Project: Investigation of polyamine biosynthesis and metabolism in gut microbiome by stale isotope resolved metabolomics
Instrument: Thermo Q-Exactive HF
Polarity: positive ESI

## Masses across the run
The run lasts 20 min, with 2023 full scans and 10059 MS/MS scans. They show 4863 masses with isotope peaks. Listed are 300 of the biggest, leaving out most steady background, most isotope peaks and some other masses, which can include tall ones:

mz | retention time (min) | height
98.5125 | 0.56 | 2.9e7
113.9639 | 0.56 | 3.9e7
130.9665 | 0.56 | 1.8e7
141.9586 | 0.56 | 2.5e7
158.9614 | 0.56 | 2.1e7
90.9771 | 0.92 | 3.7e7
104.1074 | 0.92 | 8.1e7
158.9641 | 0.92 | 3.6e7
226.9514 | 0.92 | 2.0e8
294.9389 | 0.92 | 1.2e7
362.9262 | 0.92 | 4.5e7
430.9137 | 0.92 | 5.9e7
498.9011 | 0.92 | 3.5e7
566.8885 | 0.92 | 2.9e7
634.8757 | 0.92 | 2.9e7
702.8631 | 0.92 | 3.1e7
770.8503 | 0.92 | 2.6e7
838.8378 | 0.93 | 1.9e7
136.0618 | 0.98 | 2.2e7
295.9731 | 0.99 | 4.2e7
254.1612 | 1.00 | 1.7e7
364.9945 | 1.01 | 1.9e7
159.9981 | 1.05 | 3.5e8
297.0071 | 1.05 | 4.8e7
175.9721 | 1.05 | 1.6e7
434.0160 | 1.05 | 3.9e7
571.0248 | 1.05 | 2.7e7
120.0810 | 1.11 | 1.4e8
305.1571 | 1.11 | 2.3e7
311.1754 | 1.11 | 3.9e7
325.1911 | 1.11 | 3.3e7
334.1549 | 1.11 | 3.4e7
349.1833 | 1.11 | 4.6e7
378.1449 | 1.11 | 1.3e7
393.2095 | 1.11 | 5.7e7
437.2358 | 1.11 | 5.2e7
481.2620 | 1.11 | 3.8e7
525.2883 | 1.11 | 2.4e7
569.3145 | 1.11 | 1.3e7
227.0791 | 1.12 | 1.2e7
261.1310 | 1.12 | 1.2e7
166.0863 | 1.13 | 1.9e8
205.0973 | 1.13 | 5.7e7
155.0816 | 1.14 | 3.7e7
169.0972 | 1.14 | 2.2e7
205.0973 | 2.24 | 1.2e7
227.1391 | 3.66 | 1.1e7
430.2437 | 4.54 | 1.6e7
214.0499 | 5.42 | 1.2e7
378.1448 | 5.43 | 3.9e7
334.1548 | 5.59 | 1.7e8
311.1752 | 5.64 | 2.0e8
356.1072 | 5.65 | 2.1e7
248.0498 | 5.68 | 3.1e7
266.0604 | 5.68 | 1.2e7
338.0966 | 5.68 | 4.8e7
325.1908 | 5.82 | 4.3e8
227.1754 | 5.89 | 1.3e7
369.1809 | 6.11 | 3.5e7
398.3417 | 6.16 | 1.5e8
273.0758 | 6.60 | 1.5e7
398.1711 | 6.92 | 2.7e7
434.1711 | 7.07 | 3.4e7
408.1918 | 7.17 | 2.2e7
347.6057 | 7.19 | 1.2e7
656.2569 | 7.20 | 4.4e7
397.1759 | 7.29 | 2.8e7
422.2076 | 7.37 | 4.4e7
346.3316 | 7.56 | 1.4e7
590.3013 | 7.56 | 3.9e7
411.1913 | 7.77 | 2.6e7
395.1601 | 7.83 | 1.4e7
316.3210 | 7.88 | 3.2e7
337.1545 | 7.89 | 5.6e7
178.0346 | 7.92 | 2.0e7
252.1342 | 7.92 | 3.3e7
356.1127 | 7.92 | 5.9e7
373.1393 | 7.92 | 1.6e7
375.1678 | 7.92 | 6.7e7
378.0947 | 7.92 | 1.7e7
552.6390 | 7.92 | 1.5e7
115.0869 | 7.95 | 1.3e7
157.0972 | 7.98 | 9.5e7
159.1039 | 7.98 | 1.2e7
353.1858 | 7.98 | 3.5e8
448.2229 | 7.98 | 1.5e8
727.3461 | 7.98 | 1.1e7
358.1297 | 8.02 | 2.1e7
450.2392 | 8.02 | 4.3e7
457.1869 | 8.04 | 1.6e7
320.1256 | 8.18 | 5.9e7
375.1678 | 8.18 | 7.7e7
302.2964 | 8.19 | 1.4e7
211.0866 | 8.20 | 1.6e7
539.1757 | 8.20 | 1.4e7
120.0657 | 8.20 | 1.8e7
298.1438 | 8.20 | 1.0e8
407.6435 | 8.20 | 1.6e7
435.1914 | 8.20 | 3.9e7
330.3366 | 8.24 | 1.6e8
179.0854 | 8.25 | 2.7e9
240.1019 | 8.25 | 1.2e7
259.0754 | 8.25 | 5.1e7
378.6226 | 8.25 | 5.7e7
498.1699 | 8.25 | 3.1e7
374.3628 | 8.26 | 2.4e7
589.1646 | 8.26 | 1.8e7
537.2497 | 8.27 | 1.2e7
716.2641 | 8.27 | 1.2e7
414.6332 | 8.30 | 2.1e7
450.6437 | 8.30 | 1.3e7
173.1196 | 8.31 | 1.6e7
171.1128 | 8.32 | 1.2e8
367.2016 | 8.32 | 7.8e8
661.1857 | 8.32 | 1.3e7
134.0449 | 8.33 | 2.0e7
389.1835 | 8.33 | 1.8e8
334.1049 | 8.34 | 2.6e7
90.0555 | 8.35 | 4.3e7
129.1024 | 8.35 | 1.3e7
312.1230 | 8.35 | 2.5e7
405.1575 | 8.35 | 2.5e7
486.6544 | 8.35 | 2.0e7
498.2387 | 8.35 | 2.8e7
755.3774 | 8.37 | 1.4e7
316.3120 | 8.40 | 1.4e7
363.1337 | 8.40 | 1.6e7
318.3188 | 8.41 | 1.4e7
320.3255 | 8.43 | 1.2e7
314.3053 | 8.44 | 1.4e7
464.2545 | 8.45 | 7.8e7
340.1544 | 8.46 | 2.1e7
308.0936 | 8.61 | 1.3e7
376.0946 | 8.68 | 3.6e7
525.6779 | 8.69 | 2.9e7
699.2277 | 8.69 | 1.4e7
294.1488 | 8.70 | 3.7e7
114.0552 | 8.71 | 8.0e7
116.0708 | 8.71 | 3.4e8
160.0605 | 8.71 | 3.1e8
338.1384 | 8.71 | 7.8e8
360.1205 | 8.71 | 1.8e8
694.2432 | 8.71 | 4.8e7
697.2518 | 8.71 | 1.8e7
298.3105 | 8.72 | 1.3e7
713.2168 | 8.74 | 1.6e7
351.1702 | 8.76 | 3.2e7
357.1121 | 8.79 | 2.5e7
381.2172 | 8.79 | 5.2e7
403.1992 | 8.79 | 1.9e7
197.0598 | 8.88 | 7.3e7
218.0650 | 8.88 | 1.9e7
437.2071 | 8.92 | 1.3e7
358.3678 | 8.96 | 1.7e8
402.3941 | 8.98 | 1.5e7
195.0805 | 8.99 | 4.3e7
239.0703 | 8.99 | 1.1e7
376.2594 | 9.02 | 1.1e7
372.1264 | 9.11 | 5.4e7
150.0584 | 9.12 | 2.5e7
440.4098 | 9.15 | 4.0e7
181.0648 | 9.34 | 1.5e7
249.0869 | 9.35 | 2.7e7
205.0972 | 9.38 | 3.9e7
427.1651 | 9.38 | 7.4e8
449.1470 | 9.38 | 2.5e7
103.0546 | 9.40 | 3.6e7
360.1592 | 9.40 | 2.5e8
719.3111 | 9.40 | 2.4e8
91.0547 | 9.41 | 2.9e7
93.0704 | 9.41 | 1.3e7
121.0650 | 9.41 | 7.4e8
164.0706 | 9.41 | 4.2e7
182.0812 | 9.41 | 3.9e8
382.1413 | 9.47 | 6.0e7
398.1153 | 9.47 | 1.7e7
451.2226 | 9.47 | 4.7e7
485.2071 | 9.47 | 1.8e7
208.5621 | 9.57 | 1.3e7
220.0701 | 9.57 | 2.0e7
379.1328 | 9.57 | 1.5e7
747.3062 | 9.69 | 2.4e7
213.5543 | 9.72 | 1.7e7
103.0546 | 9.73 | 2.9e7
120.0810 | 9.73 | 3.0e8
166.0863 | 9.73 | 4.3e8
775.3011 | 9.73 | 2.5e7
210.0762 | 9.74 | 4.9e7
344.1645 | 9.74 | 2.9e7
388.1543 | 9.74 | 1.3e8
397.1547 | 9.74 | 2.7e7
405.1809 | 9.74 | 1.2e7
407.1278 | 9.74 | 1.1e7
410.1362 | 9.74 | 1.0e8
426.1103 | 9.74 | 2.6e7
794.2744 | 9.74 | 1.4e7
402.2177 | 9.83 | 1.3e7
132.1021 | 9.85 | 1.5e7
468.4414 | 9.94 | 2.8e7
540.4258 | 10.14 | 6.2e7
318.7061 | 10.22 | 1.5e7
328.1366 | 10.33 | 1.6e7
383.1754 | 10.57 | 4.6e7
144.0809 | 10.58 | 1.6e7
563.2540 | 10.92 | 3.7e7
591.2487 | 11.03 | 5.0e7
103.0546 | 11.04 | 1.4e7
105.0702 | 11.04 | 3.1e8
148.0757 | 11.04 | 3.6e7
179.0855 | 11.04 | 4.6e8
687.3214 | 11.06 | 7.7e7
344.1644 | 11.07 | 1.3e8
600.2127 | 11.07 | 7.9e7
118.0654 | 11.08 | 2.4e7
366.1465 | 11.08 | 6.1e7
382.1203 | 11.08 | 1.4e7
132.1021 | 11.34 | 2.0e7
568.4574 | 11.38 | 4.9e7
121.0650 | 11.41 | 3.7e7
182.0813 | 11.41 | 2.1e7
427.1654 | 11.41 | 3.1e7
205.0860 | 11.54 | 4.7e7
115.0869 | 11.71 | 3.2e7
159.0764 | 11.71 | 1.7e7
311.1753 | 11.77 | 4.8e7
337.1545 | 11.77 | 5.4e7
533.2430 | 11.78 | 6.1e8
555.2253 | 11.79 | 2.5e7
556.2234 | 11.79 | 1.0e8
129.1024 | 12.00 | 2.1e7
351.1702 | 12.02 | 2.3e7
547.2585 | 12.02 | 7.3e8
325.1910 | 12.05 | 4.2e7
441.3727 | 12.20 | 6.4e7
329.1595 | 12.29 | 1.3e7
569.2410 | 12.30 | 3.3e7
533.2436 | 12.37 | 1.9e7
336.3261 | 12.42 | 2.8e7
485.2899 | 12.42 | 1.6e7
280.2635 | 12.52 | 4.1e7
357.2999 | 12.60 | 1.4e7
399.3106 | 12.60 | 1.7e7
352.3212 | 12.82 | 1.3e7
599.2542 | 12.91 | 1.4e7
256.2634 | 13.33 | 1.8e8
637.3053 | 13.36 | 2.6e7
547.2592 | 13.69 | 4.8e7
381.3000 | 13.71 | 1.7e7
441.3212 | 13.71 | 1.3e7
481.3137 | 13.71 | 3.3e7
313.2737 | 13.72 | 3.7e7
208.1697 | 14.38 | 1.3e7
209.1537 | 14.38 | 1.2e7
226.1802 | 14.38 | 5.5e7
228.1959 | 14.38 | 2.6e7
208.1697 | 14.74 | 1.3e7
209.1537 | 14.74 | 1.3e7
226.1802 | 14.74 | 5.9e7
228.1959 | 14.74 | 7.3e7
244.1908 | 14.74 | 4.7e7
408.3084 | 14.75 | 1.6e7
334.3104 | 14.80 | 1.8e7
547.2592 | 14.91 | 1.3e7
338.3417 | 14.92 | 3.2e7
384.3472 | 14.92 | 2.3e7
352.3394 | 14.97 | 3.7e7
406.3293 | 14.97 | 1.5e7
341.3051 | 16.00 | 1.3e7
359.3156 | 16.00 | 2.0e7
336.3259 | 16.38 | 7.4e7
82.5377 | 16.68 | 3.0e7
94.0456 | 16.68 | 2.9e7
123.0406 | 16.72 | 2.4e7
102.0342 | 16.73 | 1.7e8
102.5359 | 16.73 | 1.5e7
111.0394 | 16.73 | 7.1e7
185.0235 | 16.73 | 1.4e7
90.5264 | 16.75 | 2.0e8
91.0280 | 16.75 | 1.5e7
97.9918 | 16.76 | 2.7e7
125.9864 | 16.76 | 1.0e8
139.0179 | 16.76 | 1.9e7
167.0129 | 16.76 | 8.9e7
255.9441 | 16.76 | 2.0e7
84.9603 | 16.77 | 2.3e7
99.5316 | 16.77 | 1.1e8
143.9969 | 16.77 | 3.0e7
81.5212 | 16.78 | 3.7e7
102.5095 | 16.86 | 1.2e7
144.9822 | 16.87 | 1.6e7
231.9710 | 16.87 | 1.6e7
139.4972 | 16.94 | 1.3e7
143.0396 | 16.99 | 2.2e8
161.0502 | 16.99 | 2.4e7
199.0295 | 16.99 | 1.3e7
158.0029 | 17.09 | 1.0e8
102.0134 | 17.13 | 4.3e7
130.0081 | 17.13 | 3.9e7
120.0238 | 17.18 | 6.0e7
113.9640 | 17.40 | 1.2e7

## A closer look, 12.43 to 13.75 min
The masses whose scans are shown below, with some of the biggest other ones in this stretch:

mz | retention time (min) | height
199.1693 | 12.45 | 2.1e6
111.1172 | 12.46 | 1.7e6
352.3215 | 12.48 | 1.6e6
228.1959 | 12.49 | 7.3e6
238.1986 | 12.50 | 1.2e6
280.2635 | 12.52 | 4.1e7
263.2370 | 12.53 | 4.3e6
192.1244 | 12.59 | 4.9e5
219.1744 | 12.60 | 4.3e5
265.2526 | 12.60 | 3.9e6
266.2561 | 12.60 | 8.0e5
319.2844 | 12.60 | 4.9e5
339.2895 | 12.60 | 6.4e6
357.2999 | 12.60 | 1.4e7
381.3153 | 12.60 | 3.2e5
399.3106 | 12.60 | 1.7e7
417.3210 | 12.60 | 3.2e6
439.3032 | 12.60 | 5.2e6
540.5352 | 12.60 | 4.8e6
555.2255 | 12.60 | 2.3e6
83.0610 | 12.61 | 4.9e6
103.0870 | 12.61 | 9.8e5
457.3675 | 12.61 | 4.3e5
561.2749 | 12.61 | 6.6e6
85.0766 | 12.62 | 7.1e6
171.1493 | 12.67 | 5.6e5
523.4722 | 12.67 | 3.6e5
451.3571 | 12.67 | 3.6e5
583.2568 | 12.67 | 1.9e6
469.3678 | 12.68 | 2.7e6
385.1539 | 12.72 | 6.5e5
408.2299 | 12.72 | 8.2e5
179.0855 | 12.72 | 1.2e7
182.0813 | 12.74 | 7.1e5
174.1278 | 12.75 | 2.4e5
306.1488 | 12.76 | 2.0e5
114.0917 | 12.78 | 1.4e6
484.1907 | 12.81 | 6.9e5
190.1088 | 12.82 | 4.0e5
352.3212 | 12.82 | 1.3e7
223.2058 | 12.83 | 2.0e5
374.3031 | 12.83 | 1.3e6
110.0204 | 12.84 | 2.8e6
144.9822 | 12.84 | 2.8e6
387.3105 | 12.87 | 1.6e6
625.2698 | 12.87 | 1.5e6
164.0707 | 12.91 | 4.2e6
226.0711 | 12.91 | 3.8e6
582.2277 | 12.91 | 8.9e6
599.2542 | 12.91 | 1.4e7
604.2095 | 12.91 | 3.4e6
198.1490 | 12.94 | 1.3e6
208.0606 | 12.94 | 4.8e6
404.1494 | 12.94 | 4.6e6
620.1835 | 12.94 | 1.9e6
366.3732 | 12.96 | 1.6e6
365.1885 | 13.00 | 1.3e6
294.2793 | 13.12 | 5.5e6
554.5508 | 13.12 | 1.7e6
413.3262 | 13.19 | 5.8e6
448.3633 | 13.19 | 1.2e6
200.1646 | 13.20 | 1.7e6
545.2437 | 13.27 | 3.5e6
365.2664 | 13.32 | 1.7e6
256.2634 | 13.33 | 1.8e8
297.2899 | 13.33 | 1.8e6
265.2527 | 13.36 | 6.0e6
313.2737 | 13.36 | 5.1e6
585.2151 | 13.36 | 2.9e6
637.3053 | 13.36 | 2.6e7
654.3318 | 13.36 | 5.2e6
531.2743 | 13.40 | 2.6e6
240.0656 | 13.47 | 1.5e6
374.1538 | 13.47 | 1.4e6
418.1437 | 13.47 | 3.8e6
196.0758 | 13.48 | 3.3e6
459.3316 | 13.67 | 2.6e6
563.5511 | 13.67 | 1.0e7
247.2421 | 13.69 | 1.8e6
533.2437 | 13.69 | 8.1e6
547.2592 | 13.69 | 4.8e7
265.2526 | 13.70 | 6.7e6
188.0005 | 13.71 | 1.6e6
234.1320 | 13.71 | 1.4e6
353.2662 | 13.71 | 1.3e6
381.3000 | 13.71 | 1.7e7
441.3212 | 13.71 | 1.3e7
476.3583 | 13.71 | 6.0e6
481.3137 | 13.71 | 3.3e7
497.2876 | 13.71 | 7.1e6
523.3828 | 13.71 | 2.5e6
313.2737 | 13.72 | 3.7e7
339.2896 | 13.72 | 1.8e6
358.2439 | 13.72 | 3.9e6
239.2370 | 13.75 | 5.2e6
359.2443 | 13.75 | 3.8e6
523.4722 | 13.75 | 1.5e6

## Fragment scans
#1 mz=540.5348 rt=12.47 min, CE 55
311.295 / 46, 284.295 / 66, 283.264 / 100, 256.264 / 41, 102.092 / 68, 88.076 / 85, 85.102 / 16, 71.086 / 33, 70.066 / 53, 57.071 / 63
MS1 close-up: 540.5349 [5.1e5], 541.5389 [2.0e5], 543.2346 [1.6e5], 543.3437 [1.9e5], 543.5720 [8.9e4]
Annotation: Peaks explained: 283.264 C18H35O2+, 88.076 C4H10NO+. Ion formula C34H70NO3+; adduct and structure open. Estimated probability 0.95.

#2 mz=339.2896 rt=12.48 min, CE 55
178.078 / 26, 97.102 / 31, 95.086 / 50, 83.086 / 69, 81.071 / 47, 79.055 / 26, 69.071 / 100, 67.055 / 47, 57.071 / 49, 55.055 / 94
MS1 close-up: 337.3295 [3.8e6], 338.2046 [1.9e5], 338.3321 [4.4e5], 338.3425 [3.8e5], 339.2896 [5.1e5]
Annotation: Assigned product ions: 83.086 C6H11+, 69.071 C5H9+, 55.055 C4H7+. Likely formula C21H40O4 ([M+H-H2O]+, ion C21H39O3+). Estimated probability 0.94.

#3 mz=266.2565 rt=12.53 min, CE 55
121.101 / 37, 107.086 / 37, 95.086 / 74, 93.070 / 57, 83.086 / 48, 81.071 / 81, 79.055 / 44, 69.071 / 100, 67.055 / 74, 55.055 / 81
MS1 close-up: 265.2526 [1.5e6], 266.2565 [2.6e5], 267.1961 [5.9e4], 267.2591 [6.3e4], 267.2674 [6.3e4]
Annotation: Tentatively the lipid FA 18:1 (C18H34O2, [M+H-H2O]+). The selected precursor is its M+1 isotope peak. Estimated probability 0.69.

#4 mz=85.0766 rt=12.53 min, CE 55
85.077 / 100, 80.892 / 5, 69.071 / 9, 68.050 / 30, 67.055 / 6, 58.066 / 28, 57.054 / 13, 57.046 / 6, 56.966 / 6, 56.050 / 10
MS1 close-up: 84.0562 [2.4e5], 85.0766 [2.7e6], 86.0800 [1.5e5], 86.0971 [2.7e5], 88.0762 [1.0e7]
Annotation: Losses from the precursor: NH3 to 68.050, HCN to 58.066, C2H4 to 57.046. Formula: undetermined. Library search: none.

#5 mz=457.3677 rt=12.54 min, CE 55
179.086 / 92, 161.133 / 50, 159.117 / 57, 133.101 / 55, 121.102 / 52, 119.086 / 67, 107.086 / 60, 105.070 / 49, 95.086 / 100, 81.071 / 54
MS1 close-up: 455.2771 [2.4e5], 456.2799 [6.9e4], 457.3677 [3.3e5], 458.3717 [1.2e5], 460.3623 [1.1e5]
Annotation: Assigned product ions: 179.086 C14H11+, 95.086 C7H11+. Ion formula C30H49O3+; adduct and structure open. Estimated probability 1.00.

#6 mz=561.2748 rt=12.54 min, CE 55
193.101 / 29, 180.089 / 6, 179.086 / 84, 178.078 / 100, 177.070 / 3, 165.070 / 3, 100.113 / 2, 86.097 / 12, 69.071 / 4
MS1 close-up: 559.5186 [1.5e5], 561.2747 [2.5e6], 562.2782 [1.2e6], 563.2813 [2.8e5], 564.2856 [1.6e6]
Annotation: Fragment formulas: 179.086 C14H11+, 178.078 C9H9FN3+. Formula only (level 4): C29H33FN8O3, [M+H]+.

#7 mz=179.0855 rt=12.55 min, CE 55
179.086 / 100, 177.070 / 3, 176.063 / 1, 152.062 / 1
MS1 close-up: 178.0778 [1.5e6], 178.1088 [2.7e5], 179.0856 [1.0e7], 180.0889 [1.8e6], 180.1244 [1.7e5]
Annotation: Ion formula C14H11+; adduct and structure open.

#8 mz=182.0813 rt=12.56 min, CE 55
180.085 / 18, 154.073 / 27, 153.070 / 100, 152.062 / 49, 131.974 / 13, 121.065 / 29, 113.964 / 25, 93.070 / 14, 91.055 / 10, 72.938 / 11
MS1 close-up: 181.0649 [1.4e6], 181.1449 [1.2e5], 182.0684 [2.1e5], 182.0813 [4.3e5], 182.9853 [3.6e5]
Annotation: Ion formula C9H12NO3+; adduct and structure open. Much of the strong signal is not assigned to this ion.

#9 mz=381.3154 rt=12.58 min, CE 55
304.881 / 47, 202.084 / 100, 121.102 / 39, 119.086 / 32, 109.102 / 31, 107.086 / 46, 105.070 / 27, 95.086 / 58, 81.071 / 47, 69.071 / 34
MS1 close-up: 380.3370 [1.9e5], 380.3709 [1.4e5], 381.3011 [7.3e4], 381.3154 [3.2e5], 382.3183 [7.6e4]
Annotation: Best ion formula, uncertain: C27H41O+. The call may need more than this one scan. Estimated probability 0.67.

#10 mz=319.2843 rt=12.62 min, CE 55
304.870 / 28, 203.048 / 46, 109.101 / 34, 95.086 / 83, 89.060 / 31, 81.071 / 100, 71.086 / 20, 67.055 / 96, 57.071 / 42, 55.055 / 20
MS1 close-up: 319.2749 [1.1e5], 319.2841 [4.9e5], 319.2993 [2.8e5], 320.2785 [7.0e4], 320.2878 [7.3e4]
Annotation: Likely formula C18H38O4 ([M+H]+, ion C18H39O4+). Estimated probability 0.89.

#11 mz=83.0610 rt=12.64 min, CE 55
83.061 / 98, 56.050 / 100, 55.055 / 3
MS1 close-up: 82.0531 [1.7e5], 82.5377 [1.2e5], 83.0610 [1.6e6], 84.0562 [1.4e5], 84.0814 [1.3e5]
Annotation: Losses from the precursor: HCN to 56.050. Likely formula C4H6N2 ([M+H]+, ion C4H7N2+). Estimated probability 0.83.
Possible structures for C4H6N2 [M+H]+ (probability): Fomepizole, Cc1cn[nH]c1 (29%) | 4-methylimidazole, Cc1cnc[nH]1 (8%) | 1-Methylimidazole, Cn1ccnc1 (8%) | 2-Methylimidazole, Cc1ncc[nH]1 (4%) | other (51%)

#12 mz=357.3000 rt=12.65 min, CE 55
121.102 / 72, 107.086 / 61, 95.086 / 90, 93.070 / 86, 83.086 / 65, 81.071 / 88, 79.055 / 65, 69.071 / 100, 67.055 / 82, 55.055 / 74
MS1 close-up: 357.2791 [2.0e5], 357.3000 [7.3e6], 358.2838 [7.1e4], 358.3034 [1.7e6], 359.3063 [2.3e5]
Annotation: Elutes with scan 2, and together they fit one molecule, C21H40O4, as [M+H-H2O]+ there and [M+H]+ here. Fragments: 95.086 C7H11+, 93.070 C7H9+, 81.071 C6H9+, 69.071 C5H9+. [M+H]+ of MG 18:1, C21H40O4. Estimated probability 0.95.

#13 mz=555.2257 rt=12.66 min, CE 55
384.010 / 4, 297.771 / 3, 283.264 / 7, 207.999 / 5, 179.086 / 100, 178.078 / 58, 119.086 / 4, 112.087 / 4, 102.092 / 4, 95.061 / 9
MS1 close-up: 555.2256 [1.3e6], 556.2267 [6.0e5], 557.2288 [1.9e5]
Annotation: Likely formula C34H32N2O4 ([M+Na]+, ion C34H32N2NaO4+). Another ion of the same compound would help confirm this. Estimated probability 0.87.

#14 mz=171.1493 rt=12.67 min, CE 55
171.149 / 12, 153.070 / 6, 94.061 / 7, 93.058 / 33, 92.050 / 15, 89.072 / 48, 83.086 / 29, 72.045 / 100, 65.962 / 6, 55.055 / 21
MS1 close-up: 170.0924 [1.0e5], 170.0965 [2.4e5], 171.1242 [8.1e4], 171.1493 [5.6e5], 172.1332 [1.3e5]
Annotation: Assigned ions: 89.072 C3H9N2O+, 72.045 C3H6NO+. Likely formula C9H18N2O ([M+H]+, ion C9H19N2O+). Estimated probability 0.89.
Possible structures for C9H18N2O [M+H]+ (probability): 3-Cyclohexyl-1,1-dimethylurea, CN(C)C(=O)NC1CCCCC1 (18%) | other (82%)

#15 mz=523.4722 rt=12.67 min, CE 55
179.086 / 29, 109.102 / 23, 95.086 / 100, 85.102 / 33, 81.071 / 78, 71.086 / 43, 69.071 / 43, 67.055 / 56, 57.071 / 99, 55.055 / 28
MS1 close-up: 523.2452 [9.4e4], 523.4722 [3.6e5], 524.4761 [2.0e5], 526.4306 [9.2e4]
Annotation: Assigned ions: 95.086 C7H11+, 81.071 C6H9+, 67.055 C5H7+, 57.071 C4H9+. Likely formula C33H64O5 ([M+H-H2O]+, ion C33H63O4+). Estimated probability 0.87.

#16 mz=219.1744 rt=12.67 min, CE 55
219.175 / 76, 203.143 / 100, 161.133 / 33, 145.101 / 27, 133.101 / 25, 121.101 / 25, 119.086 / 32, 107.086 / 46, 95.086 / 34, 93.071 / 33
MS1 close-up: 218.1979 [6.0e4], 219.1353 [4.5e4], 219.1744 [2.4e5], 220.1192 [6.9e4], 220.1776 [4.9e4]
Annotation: Assigned product ions: 203.143 C14H19O+, 161.133 C12H17+, 107.086 C8H11+, 95.086 C7H11+. Level 4: C15H23O+.

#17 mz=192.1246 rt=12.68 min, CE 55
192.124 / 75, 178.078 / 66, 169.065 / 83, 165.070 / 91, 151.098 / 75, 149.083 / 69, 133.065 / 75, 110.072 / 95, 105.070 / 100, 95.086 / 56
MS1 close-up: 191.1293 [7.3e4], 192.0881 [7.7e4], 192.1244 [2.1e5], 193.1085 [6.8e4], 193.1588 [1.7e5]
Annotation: Fragment formulas: 151.098 C7H11N4+, 149.083 C7H9N4+, 110.072 C5H8N3+. Best ion formula, uncertain: C9H14N5+. Estimated probability 0.76.

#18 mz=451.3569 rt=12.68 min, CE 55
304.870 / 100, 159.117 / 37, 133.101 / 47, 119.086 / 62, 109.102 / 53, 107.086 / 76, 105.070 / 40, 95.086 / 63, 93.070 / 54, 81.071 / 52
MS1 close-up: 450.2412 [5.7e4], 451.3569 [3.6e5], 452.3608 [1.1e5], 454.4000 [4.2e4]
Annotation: Fragment formulas: 119.086 C9H11+, 107.086 C8H11+, 95.086 C7H11+, 93.070 C7H9+. Best ion formula, uncertain: C31H47O2+. Estimated probability 0.69.

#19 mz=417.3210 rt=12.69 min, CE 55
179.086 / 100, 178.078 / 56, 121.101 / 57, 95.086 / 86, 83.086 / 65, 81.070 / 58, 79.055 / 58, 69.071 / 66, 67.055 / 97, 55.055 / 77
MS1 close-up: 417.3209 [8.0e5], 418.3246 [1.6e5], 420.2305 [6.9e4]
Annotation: Likely formula C23H44O6 ([M+H]+, ion C23H45O6+). This scan alone may not settle the call. Estimated probability 0.81.

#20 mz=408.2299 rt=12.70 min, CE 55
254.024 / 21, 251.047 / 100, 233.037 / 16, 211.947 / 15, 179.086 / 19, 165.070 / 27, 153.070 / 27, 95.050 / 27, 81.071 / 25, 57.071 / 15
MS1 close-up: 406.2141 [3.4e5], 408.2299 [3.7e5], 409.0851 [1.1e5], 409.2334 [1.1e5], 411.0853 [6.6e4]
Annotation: Peaks explained: 251.047 C12H12O4P+, 165.070 C13H9+. Tentatively Isodecyl diphenyl phosphate, CC(C)CCCCCCCOP(=O)(Oc1ccccc1)Oc1ccccc1 (C22H31O4P, [M+NH4]+). Estimated probability 0.51.
Possible structures for C22H31O4P [M+NH4]+ (probability): Isodecyl diphenyl phosphate, CC(C)CCCCCCCOP(=O)(Oc1ccccc1)Oc1ccccc1 (51%) | 3,7-dimethyloctyl diphenyl phosphate, CC(C)CCCC(C)CCOP(=O)(Oc1ccccc1)Oc1ccccc1 (9%) | decyl diphenyl phosphate, CCCCCCCCCCOP(=O)(Oc1ccccc1)Oc1ccccc1 (5%) | other (35%)

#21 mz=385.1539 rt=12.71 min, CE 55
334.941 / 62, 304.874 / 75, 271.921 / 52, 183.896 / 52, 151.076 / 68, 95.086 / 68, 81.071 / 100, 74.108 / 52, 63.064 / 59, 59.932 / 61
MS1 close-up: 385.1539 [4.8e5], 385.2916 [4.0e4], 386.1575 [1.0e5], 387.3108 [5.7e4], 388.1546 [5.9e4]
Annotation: Ion formula C20H27NaO4P+; adduct and structure open. Another ion of the same compound would help confirm this. Much of the strong signal is not assigned to this ion.

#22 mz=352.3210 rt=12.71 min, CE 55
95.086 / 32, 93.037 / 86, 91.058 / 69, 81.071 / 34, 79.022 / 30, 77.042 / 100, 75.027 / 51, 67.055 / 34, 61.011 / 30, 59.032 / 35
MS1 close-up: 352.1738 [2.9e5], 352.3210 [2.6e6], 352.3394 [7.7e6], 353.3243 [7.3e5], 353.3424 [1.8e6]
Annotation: Best ion formula, uncertain: C22H42NO2+. This scan alone may not settle the call. Much of the strong signal is not assigned to this ion. The spectrum may be mixed.

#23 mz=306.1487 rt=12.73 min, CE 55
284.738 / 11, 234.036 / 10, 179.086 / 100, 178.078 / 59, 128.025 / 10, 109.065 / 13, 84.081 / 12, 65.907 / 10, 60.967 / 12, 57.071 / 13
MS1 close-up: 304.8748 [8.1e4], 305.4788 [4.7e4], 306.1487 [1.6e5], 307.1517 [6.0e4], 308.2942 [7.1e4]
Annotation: Fragments with one fitting formula: 109.065 C7H9O+, 84.081 C5H10N+. Formula: undetermined. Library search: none.

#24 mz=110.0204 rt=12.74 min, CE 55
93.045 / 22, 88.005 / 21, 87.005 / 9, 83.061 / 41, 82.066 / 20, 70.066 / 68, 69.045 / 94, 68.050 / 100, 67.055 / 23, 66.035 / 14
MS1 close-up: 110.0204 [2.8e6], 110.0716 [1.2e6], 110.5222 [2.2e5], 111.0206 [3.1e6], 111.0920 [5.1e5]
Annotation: Formula: undetermined. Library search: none.

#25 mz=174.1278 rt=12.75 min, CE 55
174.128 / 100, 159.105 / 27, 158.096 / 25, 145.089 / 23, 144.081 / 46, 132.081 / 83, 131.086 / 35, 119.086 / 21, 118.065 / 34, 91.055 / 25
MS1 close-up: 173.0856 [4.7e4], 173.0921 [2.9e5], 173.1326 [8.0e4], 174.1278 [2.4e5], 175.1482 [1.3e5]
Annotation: Fragments: 144.081 C10H10N+, 132.081 C9H10N+, 131.086 C10H11+, 118.065 C8H8N+. Likely formula C12H15N ([M+H]+, ion C12H16N+). Estimated probability 0.91.
Possible structures for C12H15N [M+H]+ (probability): 2,2,4-Trimethyl-1,2-dihydroquinoline, CC1=CC(C)(C)Nc2ccccc21 (41%) | other (59%)

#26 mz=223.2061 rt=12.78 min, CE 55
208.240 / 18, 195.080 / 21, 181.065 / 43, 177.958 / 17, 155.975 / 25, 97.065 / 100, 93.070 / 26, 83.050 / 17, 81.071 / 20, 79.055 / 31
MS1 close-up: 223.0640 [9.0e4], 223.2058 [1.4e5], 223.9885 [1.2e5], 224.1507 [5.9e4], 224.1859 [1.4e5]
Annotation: Fragments with one fitting formula: 97.065 C6H9O+, 93.070 C7H9+, 83.050 C5H7O+, 81.071 C6H9+. Formula: undetermined. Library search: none. The spectrum may be mixed.

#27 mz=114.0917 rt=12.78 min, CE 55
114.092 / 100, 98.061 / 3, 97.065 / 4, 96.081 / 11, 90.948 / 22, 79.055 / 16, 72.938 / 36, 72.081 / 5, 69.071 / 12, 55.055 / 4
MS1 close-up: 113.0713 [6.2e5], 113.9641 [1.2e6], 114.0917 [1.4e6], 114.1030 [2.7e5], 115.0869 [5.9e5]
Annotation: Losses from the precursor: H2O to 96.081, H2O + NH3 to 79.055, CH3NO to 69.071. Fragments: 79.055 C6H7+, 69.071 C5H9+. Likely formula C6H11NO ([M+H]+, ion C6H12NO+). The spectrum may be mixed.

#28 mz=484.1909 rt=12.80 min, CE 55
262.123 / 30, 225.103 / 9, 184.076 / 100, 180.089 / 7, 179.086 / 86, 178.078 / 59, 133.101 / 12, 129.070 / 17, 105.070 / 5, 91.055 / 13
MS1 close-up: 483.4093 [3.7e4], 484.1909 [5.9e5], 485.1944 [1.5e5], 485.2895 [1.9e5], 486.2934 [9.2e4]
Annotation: Fragments with one fitting formula: 133.101 C10H13+, 129.070 C10H9+, 91.055 C7H7+. Formula: undetermined. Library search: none.

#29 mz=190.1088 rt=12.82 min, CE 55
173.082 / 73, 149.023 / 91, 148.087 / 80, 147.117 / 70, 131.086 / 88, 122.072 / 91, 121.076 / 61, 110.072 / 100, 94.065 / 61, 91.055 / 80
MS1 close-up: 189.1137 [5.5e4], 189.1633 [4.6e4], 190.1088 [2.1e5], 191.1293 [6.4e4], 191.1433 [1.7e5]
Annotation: Losses from the precursor: NH3 to 173.082. Best ion formula, uncertain: C9H12N5+. Estimated probability 0.85.

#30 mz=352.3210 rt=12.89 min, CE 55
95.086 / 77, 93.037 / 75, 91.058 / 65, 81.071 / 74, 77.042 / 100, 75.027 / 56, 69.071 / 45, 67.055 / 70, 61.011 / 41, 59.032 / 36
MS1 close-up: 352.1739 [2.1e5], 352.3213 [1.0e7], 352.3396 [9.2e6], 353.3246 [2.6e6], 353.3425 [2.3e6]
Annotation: Assigned product ions: 95.086 C7H11+, 81.071 C6H9+, 69.071 C5H9+, 67.055 C5H7+. Best ion formula, uncertain: C22H42NO2+. Estimated probability 0.77.

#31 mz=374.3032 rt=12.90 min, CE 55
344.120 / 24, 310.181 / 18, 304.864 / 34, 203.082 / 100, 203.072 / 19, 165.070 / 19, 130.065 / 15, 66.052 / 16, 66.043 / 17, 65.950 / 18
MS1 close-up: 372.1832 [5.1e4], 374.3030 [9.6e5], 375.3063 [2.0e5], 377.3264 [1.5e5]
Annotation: Best ion formula, uncertain: C22H41NNaO2+. Another ion of the same compound would help confirm this.

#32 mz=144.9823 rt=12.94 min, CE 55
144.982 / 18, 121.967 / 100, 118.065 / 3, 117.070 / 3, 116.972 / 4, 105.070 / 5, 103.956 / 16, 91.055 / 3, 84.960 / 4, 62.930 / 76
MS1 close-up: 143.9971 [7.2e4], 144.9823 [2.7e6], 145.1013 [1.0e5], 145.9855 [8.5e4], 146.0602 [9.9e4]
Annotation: Reads as inorganic or metal-containing ion. Estimated probability 0.80.

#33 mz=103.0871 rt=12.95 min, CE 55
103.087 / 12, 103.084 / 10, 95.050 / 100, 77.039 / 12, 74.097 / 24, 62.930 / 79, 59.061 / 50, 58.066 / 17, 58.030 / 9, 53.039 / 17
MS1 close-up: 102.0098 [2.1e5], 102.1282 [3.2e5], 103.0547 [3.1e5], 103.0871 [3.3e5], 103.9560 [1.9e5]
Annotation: Peaks explained: 59.061 C2H7N2+, 58.066 C3H8N+. Best ion formula, uncertain: C4H11N2O+. The spectrum may be mixed.

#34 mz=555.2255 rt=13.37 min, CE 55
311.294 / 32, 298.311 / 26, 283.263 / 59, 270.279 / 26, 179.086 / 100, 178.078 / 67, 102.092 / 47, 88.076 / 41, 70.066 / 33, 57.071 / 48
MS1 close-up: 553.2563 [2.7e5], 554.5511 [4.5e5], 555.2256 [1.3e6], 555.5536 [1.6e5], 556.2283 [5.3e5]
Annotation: Likely formula C34H32N2O4 ([M+Na]+, ion C34H32N2NaO4+). Another ion of the same compound would help confirm this. Estimated probability 0.87.

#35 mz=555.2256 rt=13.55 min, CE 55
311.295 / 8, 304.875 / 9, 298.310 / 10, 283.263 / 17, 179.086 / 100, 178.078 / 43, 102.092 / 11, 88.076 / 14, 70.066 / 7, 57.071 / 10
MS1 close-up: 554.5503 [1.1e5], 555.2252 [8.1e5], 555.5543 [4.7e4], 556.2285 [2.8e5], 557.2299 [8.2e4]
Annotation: Likely formula C34H32N2O4 ([M+Na]+, ion C34H32N2NaO4+). Another ion of the same compound would help confirm this. Estimated probability 0.87.

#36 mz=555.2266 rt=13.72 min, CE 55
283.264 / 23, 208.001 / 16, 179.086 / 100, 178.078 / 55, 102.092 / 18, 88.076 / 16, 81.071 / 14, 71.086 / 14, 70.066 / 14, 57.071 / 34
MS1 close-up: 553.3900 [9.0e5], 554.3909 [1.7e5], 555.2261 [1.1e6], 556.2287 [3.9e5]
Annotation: Likely formula C34H32N2O4 ([M+Na]+, ion C34H32N2NaO4+). Another ion of the same compound would help confirm this. Estimated probability 0.84.

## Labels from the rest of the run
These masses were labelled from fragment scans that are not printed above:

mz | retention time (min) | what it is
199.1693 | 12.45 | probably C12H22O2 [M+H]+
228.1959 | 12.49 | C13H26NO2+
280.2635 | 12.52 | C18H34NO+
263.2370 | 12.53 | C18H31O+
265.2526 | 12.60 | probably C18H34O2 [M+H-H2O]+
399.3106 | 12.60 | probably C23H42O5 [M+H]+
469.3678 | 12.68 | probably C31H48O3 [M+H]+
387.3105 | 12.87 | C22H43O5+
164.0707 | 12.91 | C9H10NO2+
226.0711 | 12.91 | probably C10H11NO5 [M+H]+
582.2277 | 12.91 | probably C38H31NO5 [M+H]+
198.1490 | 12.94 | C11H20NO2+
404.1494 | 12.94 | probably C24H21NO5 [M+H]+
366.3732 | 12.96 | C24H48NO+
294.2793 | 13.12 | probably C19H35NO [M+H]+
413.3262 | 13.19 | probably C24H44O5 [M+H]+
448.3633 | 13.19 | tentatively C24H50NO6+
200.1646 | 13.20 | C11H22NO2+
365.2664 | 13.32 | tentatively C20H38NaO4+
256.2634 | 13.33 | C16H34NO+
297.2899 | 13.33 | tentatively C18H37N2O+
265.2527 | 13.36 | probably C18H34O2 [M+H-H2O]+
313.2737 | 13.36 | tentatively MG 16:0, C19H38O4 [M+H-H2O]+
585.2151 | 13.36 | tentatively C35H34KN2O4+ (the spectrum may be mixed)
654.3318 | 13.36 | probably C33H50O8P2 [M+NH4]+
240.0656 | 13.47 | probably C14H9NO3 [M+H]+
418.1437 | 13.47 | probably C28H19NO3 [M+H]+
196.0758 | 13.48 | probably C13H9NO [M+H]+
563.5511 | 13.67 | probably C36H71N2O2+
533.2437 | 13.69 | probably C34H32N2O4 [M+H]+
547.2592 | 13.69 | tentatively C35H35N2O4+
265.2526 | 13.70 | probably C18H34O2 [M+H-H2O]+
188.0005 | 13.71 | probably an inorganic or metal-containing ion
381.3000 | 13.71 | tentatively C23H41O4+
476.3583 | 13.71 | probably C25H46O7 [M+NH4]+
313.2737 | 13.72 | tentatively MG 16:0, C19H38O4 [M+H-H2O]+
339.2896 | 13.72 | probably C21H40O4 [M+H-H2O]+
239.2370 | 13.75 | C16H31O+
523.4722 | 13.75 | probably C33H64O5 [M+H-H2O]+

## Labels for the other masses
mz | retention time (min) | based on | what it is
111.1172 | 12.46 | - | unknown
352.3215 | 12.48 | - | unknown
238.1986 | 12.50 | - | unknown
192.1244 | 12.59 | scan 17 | tentatively C9H14N5+
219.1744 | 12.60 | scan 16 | C15H23O+
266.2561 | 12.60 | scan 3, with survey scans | probably an isotope peak of 265.2526
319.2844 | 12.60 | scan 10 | probably C18H38O4 [M+H]+
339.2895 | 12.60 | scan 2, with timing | probably [M+H-H2O]+ of the molecule that gives 357.2999 (MG 18:1)
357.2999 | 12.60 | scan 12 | MG 18:1, C21H40O4 [M+H]+
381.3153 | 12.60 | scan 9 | tentatively C27H41O+
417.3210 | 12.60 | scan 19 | probably C23H44O6 [M+H]+
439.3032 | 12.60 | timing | probably [M+Na]+ of the molecule that gives 417.3210 (C23H44O6)
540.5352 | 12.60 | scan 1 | C34H70NO3+
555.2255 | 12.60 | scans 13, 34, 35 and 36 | probably C34H32N2O4 [M+Na]+
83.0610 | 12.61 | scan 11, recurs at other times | probably C4H6N2 [M+H]+ (perhaps background, or a peak's tail)
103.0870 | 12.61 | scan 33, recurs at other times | tentatively C4H11N2O+ (the spectrum may be mixed) (perhaps background, or a peak's tail)
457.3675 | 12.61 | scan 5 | C30H49O3+
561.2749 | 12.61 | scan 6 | probably C29H33FN8O3 [M+H]+
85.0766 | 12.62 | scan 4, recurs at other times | unknown (perhaps background, or a peak's tail)
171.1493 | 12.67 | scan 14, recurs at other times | probably C9H18N2O [M+H]+ (perhaps background, or a peak's tail)
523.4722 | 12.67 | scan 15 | probably C33H64O5 [M+H-H2O]+
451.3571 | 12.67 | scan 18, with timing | probably [M+H-H2O]+ of the molecule that gives 469.3678 (C31H48O3)
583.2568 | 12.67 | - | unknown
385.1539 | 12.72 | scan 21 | probably C20H27NaO4P+ (the spectrum may be mixed)
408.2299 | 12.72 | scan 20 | tentatively Isodecyl diphenyl phosphate, C22H31O4P [M+NH4]+, usually a lab contaminant
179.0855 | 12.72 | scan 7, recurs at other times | probably C14H11+ (perhaps background, or a peak's tail)
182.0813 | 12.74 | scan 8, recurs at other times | probably C9H12NO3+ (the spectrum may be mixed) (perhaps background, or a peak's tail)
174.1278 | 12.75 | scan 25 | probably C12H15N [M+H]+
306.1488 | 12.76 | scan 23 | unknown
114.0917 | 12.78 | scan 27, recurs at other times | probably C6H11NO [M+H]+ (the spectrum may be mixed) (perhaps background, or a peak's tail)
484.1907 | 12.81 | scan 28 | unknown
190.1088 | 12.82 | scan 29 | tentatively C9H12N5+
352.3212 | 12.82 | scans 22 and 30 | tentatively C22H42NO2+ (the spectrum may be mixed)
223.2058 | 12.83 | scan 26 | unknown
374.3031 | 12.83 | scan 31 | tentatively C22H41NNaO2+
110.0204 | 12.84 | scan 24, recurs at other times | unknown (perhaps background, or a peak's tail)
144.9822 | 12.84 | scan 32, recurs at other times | probably an inorganic or metal-containing ion (perhaps background, or a peak's tail)
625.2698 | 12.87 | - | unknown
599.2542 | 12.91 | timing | probably [M+NH4]+ of the molecule that gives 582.2277 (C38H31NO5)
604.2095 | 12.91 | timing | probably [M+Na]+ of the molecule that gives 582.2277 (C38H31NO5)
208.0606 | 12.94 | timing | probably [M+H-H2O]+ of the molecule that gives 226.0711 (C10H11NO5)
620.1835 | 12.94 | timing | probably [M+K]+ of the molecule that gives 582.2277 (C38H31NO5)
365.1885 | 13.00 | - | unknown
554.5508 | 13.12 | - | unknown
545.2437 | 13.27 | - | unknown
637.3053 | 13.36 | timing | probably [M+H]+ of the molecule that gives 654.3318 (C33H50O8P2)
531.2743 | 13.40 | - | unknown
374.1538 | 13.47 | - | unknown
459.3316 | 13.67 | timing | probably [M+H]+ of the molecule that gives 476.3583 (C25H46O7)
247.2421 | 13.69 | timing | probably [M+H-2H2O]+ of the molecule that gives 265.2526 (C18H34O2)
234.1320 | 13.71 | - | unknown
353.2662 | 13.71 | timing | probably [M+Na]+ of the molecule that gives 313.2737 (tentatively MG 16:0)
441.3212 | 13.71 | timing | probably [M+H-H2O]+ of the molecule that gives 476.3583 (C25H46O7)
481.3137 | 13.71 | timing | probably [M+Na]+ of the molecule that gives 476.3583 (C25H46O7)
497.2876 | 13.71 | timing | probably [M+K]+ of the molecule that gives 476.3583 (C25H46O7)
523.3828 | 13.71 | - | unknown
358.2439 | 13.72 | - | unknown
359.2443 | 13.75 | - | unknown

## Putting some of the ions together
- At 12.60 min, 2 masses probably come from one molecule, MG 18:1 (C21H40O4): 357.2999 [M+H]+ and 339.2895 [M+H-H2O]+.
- At 12.60 min, 2 masses probably come from one molecule, C23H44O6: 417.3210 [M+H]+ and 439.3032 [M+Na]+.
- At 12.68 min, 2 masses probably come from one molecule, C31H48O3: 469.3678 [M+H]+ and 451.3571 [M+H-H2O]+.
- At 12.91 min, 4 masses probably come from one molecule, C38H31NO5: 582.2277 [M+H]+, 604.2095 [M+Na]+, 599.2542 [M+NH4]+ and 620.1835 [M+K]+.
- At 12.91 min, 2 masses probably come from one molecule, C10H11NO5: 226.0711 [M+H]+ and 208.0606 [M+H-H2O]+.
- At 13.36 min, 2 masses probably come from one molecule, C33H50O8P2: 654.3318 [M+NH4]+ and 637.3053 [M+H]+.
- At 13.70 min, 2 masses probably come from one molecule, C18H34O2: 265.2526 [M+H-H2O]+ and 247.2421 [M+H-2H2O]+.
- At 13.71 min, 5 masses probably come from one molecule, C25H46O7: 476.3583 [M+NH4]+, 459.3316 [M+H]+, 481.3137 [M+Na]+, 497.2876 [M+K]+ and 441.3212 [M+H-H2O]+.
- At 13.72 min, 2 masses probably come from one molecule, tentatively MG 16:0 (C19H38O4): 313.2737 [M+H-H2O]+ and 353.2662 [M+Na]+.